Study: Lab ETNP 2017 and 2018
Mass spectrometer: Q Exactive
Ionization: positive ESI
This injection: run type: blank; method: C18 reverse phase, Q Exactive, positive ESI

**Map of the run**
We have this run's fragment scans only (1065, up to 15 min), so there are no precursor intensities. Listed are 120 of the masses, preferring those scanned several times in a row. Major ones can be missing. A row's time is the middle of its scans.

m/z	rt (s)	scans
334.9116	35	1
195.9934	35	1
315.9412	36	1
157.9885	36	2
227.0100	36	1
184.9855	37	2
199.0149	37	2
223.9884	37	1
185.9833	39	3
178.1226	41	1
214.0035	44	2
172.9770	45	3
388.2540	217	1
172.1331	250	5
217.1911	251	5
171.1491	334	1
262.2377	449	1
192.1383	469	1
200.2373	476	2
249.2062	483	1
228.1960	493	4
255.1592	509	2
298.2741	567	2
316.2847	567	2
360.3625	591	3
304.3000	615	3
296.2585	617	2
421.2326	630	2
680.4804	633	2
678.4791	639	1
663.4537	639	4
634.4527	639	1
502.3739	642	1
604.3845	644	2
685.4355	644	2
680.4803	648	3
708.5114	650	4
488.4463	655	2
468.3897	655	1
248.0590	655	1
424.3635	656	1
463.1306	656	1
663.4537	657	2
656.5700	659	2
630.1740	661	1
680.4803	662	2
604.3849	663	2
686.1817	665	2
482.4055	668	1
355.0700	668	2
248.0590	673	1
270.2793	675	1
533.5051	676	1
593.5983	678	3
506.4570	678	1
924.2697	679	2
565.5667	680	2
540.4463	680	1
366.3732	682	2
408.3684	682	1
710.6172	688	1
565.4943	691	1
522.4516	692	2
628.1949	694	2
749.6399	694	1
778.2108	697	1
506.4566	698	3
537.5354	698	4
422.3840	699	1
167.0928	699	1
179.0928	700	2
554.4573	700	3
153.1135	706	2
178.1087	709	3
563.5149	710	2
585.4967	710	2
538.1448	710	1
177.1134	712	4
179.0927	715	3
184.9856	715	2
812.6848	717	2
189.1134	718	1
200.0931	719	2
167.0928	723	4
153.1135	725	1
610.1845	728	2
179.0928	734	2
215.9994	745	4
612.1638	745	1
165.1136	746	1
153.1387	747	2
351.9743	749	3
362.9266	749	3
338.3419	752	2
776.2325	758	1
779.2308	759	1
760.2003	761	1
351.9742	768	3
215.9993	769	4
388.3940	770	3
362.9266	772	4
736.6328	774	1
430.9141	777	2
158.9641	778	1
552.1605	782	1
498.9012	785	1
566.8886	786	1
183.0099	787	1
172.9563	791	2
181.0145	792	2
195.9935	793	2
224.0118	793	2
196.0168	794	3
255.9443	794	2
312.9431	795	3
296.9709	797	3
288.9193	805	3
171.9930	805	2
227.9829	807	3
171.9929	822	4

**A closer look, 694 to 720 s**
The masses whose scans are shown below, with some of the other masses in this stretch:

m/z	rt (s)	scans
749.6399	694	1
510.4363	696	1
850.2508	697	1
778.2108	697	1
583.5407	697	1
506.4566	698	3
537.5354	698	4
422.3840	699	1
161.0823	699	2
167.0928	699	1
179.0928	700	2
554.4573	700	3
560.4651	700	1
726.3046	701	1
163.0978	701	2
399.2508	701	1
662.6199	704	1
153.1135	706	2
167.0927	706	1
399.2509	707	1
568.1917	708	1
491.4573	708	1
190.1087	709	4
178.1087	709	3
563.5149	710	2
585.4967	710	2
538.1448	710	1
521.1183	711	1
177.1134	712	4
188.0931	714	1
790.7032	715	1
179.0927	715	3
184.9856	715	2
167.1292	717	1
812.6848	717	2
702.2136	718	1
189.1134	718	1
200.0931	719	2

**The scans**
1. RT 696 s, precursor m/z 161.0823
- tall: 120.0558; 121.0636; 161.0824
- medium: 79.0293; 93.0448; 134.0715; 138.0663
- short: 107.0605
Composition C8H9N4+; not identified further.
Fragment ions:
- 161.0824 precursor
- 134.0715 C7H8N3+
- 121.0636 C6H7N3+•
- 120.0558 C6H6N3+
- 107.0605 C6H7N2+
- 93.0448 C5H5N2+
- 79.0293 C4H3N2+

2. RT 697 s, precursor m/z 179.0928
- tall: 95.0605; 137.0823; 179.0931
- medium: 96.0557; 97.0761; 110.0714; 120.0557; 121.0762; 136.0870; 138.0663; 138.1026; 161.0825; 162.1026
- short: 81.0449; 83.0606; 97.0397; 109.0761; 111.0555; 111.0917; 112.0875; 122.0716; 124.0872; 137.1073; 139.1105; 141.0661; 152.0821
Composition C8H11N4O+; not identified further.
Fragment ions:
- 179.0931 precursor
- 161.0825 C8H9N4+
- 138.0663 C6H8N3O+
- 137.0823 C6H9N4+
- 136.0870 C7H10N3+
- 121.0762 C7H9N2+
- 120.0557 C6H6N3+
- 111.0917 C6H11N2+
- 110.0714 C5H8N3+
- 109.0761 C6H9N2+
- 97.0761 C5H9N2+
- 97.0397 C4H5N2O+
- 96.0557 C4H6N3+
- 95.0605 C5H7N2+
- 83.0606 C4H7N2+
- 81.0449 C4H5N2+

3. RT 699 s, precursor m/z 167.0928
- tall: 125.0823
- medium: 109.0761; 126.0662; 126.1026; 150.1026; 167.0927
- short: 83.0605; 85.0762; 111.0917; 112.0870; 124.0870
Likely formula C7H10N4O ([M+H]+, ion C7H11N4O+). Likely class: Organonitrogen compounds.
Ranked candidates for C7H10N4O [M+H]+:
- 0.06 CC(=O)Nc1nc(C)nc(C)n1 (in silico)
- 0.05 CC(=O)Nc1nnc(C)c(C)n1 (in silico)
- 0.04 N-[6-(methylamino)pyrimidin-4-yl]acetamide, CNc1cc(NC(C)=O)ncn1
- 0.85 not listed
Fragment ions:
- 167.0927 precursor
- 126.0662 C5H8N3O+
- 125.0823 C5H9N4+
- 124.0870 C6H10N3+
- 109.0761 C6H9N2+

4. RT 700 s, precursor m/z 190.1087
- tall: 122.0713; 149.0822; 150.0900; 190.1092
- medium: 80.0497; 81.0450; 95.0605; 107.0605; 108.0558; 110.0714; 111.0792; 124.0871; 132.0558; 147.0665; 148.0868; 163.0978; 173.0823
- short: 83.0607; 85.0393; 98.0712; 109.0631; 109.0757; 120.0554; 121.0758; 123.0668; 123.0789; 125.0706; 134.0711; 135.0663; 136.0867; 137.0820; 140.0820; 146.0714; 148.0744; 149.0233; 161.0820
Composition C9H12N5+; not identified further.
Fragment ions:
- 190.1092 precursor
- 173.0823 C9H9N4+
- 163.0978 C8H11N4+
- 150.0900 C7H10N4+•
- 149.0822 C7H9N4+
- 148.0868 C8H10N3+
- 147.0665 C7H7N4+
- 136.0867 C7H10N3+
- 132.0558 C7H6N3+
- 124.0871 C6H10N3+
- 122.0713 C6H8N3+
- 110.0714 C5H8N3+
- 108.0558 C5H6N3+
- 107.0605 C6H7N2+
- 95.0605 C5H7N2+
- 81.0450 C4H5N2+
- 80.0497 C5H6N+

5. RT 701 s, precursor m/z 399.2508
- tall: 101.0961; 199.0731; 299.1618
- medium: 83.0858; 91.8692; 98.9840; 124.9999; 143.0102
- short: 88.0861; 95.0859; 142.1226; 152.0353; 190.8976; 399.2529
[M+H]+ of C18H39O7P. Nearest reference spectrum Tri(butoxyethyl)phosphate, CCCCOCCOP(=O)(OCCOCCCC)OCCOCCCC; the fit is partial, so an isomer is as likely. Class: Organic acids and derivatives / Organic phosphoric acids and derivatives.
Fragment ions:
- 399.2529 precursor
- 299.1618 C12H28O6P+
- 199.0731 C6H16O5P+
- 143.0102 C2H8O5P+
- 124.9999 C2H6O4P+
- 101.0961 C6H13O+
- 98.9840 H4O4P+
- 83.0858 C6H11+

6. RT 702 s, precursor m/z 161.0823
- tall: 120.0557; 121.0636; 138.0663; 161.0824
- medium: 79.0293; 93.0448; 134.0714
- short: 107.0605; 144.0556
Composition C8H9N4+; not identified further.
Fragment ions:
- 161.0824 precursor
- 134.0714 C7H8N3+
- 121.0636 C6H7N3+•
- 120.0557 C6H6N3+
- 93.0448 C5H5N2+
- 79.0293 C4H3N2+

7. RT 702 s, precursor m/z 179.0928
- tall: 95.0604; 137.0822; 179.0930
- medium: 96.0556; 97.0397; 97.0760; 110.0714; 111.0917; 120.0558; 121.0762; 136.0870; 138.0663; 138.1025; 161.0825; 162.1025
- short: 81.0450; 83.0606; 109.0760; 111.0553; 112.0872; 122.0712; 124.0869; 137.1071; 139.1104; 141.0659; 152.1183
Composition C8H11N4O+; not identified further.
Fragment ions:
- 179.0930 precursor
- 161.0825 C8H9N4+
- 138.0663 C6H8N3O+
- 137.0822 C6H9N4+
- 136.0870 C7H10N3+
- 124.0869 C6H10N3+
- 121.0762 C7H9N2+
- 120.0558 C6H6N3+
- 111.0917 C6H11N2+
- 110.0714 C5H8N3+
- 109.0760 C6H9N2+
- 97.0760 C5H9N2+
- 97.0397 C4H5N2O+
- 96.0556 C4H6N3+
- 95.0604 C5H7N2+
- 83.0606 C4H7N2+
- 81.0450 C4H5N2+

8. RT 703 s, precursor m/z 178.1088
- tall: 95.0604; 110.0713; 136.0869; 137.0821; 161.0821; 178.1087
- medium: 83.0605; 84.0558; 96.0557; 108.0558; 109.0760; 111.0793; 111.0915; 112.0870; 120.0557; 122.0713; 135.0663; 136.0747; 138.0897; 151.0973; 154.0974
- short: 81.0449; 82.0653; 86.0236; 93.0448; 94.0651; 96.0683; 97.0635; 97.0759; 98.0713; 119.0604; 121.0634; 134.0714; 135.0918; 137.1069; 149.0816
Composition C8H12N5+; not identified further.
Fragment ions:
- 178.1087 precursor
- 161.0821 C8H9N4+
- 151.0973 C7H11N4+
- 137.0821 C6H9N4+
- 136.0869 C7H10N3+
- 136.0747 C6H8N4+•
- 135.0663 C6H7N4+
- 134.0714 C7H8N3+
- 122.0713 C6H8N3+
- 120.0557 C6H6N3+
- 112.0870 C5H10N3+
- 111.0915 C6H11N2+
- 110.0713 C5H8N3+
- 109.0760 C6H9N2+
- 108.0558 C5H6N3+
- 96.0557 C4H6N3+
- 95.0604 C5H7N2+
- 84.0558 C3H6N3+
- 83.0605 C4H7N2+

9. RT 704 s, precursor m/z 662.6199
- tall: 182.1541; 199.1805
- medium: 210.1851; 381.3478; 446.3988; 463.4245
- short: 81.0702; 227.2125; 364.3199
Tentative formulas, best first: C41H80N3O3+ 0.38.

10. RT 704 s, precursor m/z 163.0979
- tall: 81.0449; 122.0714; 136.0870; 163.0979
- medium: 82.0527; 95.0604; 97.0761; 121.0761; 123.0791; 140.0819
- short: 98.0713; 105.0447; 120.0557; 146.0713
Composition C8H11N4+; not identified further.
Fragment ions:
- 163.0979 precursor
- 136.0870 C7H10N3+
- 123.0791 C6H9N3+•
- 122.0714 C6H8N3+
- 121.0761 C7H9N2+
- 97.0761 C5H9N2+
- 95.0604 C5H7N2+
- 81.0449 C4H5N2+

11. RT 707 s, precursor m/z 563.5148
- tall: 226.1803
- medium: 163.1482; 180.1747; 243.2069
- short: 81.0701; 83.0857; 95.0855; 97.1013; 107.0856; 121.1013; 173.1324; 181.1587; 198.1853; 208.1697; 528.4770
Tentative composition C35H67N2O3+.
Ranked candidates for C35H66N2O3 [M+H]+:
- 0.18 CCCCCCCCC=CCCCCCCCCCCCC(=O)NC(=O)CCCCCCCCCCCC(N)=O (in silico)
- 0.82 not listed
Fragment ions:
- 243.2069 C13H27N2O2+
- 226.1803 C13H24NO2+
- 180.1747 C12H22N+
- 163.1482 C12H19+
- 95.0855 C7H11+
- 81.0701 C6H9+

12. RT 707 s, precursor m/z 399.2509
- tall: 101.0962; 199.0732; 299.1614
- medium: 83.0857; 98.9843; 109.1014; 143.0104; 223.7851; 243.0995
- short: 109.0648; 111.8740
[M+H]+, C18H39O7P, CCCCOCCOP(=O)(OCCOCCCC)OCCOCCCC, Tri(butoxyethyl)phosphate [level 2] A positional isomer or stereoisomer could give the same spectrum. Belongs to Organic acids and derivatives > Organic phosphoric acids and derivatives.
Fragment ions:
- 299.1614 C12H28O6P+ (*OP(=O)(OCCOCCCC)OCCOCCCC)
- 243.0995 C8H20O6P+
- 199.0732 C6H16O5P+
- 143.0104 C2H8O5P+
- 101.0962 C6H13O+ (*CCOCCCC)
- 98.9843 H4O4P+
- 83.0857 C6H11+

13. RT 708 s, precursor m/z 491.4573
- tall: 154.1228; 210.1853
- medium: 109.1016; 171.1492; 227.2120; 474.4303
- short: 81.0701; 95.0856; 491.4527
Composition C31H59N2O2+; not identified further.
Fragment ions:
- 491.4527 precursor
- 474.4303 C31H56NO2+
- 227.2120 C13H27N2O+
- 210.1853 C13H24NO+
- 171.1492 C9H19N2O+
- 154.1228 C9H16NO+
- 109.1016 C8H13+
- 95.0856 C7H11+

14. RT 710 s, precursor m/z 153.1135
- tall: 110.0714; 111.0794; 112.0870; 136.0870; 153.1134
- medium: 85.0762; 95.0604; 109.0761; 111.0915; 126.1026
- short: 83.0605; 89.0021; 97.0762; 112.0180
Composition C7H13N4+; not identified further.
Fragment ions:
- 153.1134 precursor
- 136.0870 C7H10N3+
- 126.1026 C6H12N3+
- 112.0870 C5H10N3+
- 111.0915 C6H11N2+
- 110.0714 C5H8N3+
- 109.0761 C6H9N2+
- 95.0604 C5H7N2+
- 85.0762 C4H9N2+

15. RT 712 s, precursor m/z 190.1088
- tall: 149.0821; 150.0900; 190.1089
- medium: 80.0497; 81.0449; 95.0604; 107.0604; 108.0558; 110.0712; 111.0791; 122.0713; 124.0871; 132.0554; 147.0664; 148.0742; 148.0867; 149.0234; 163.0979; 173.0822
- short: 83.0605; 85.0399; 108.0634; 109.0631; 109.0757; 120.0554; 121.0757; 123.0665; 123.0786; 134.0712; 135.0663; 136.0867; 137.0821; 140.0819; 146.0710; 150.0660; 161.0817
Composition C9H12N5+; not identified further.
Fragment ions:
- 190.1089 precursor
- 173.0822 C9H9N4+
- 163.0979 C8H11N4+
- 150.0900 C7H10N4+•
- 149.0821 C7H9N4+
- 148.0867 C8H10N3+
- 147.0664 C7H7N4+
- 136.0867 C7H10N3+
- 132.0554 C7H6N3+
- 124.0871 C6H10N3+
- 122.0713 C6H8N3+
- 110.0712 C5H8N3+
- 108.0558 C5H6N3+
- 107.0604 C6H7N2+
- 95.0604 C5H7N2+
- 83.0605 C4H7N2+
- 81.0449 C4H5N2+
- 80.0497 C5H6N+

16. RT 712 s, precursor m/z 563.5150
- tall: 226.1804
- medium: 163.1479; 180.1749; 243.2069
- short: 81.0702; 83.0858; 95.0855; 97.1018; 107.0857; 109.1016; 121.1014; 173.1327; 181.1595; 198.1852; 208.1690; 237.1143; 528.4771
Tentative composition C35H67N2O3+.
Ranked candidates for C35H66N2O3 [M+H]+:
- 0.18 CCCCCCCCC=CCCCCCCCCCCCC(=O)NC(=O)CCCCCCCCCCCC(N)=O (in silico)
- 0.82 not listed
Fragment ions:
- 528.4771 C35H62NO2+
- 243.2069 C13H27N2O2+
- 226.1804 C13H24NO2+
- 180.1749 C12H22N+
- 163.1479 C12H19+
- 95.0855 C7H11+
- 81.0702 C6H9+

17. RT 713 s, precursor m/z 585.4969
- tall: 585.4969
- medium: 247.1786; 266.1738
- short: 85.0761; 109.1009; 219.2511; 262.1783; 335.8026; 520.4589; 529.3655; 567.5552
Not annotated.

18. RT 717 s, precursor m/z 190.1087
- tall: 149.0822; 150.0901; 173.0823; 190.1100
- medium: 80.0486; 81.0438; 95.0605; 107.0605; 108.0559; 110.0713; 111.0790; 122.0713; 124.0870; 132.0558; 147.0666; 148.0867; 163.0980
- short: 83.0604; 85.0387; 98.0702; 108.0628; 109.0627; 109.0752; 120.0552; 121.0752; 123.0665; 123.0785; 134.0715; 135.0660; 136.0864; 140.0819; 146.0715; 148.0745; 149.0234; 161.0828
Composition C9H12N5+; not identified further.
Fragment ions:
- 190.1100 precursor
- 173.0823 C9H9N4+
- 163.0980 C8H11N4+
- 150.0901 C7H10N4+•
- 149.0822 C7H9N4+
- 148.0867 C8H10N3+
- 147.0666 C7H7N4+
- 136.0864 C7H10N3+
- 132.0558 C7H6N3+
- 124.0870 C6H10N3+
- 122.0713 C6H8N3+
- 110.0713 C5H8N3+
- 108.0559 C5H6N3+
- 107.0605 C6H7N2+
- 95.0605 C5H7N2+
- 81.0438 C4H5N2+
- 80.0486 C5H6N+

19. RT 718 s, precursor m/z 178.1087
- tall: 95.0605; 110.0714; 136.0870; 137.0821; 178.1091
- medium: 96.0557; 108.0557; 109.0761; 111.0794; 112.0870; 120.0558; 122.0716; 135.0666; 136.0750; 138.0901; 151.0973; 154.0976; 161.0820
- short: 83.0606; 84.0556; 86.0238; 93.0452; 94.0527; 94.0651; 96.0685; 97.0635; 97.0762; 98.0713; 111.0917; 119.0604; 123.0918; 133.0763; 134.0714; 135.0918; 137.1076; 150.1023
Composition C8H12N5+; not identified further.
Fragment ions:
- 178.1091 precursor
- 161.0820 C8H9N4+
- 151.0973 C7H11N4+
- 137.0821 C6H9N4+
- 136.0870 C7H10N3+
- 136.0750 C6H8N4+•
- 135.0666 C6H7N4+
- 122.0716 C6H8N3+
- 120.0558 C6H6N3+
- 112.0870 C5H10N3+
- 111.0917 C6H11N2+
- 110.0714 C5H8N3+
- 109.0761 C6H9N2+
- 108.0557 C5H6N3+
- 96.0557 C4H6N3+
- 95.0605 C5H7N2+
- 84.0556 C3H6N3+

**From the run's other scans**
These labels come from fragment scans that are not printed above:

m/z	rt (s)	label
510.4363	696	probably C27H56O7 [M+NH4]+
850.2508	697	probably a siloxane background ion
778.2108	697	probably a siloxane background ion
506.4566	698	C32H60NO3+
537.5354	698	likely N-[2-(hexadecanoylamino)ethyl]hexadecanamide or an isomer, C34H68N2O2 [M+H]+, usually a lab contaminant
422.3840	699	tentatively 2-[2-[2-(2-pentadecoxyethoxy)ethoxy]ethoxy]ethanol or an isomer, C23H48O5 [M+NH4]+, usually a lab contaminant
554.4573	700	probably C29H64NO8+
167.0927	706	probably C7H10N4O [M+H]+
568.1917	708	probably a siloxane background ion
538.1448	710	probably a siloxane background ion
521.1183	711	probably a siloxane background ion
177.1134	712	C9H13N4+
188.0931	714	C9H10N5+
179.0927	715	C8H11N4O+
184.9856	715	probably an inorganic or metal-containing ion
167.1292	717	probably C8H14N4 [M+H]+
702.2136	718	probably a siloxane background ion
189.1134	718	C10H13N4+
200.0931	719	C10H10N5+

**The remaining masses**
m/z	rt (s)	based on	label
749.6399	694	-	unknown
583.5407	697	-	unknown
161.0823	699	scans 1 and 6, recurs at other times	C8H9N4+ (perhaps background, or a peak's tail)
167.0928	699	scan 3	probably C7H10N4O [M+H]+
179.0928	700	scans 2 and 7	C8H11N4O+
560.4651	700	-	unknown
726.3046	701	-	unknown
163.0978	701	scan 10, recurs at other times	C8H11N4+ (perhaps background, or a peak's tail)
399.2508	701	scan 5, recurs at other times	tentatively Tri(butoxyethyl)phosphate or an isomer, C18H39O7P [M+H]+, usually a lab contaminant (perhaps background, or a peak's tail)
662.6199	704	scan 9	unknown
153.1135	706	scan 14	C7H13N4+
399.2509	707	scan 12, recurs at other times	putatively Tri(butoxyethyl)phosphate, C18H39O7P [M+H]+, usually a lab contaminant (perhaps background, or a peak's tail)
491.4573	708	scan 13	C31H59N2O2+
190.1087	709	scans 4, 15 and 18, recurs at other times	C9H12N5+ (perhaps background, or a peak's tail)
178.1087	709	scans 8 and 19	C8H12N5+
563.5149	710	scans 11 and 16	tentatively C35H67N2O3+
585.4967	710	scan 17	unknown
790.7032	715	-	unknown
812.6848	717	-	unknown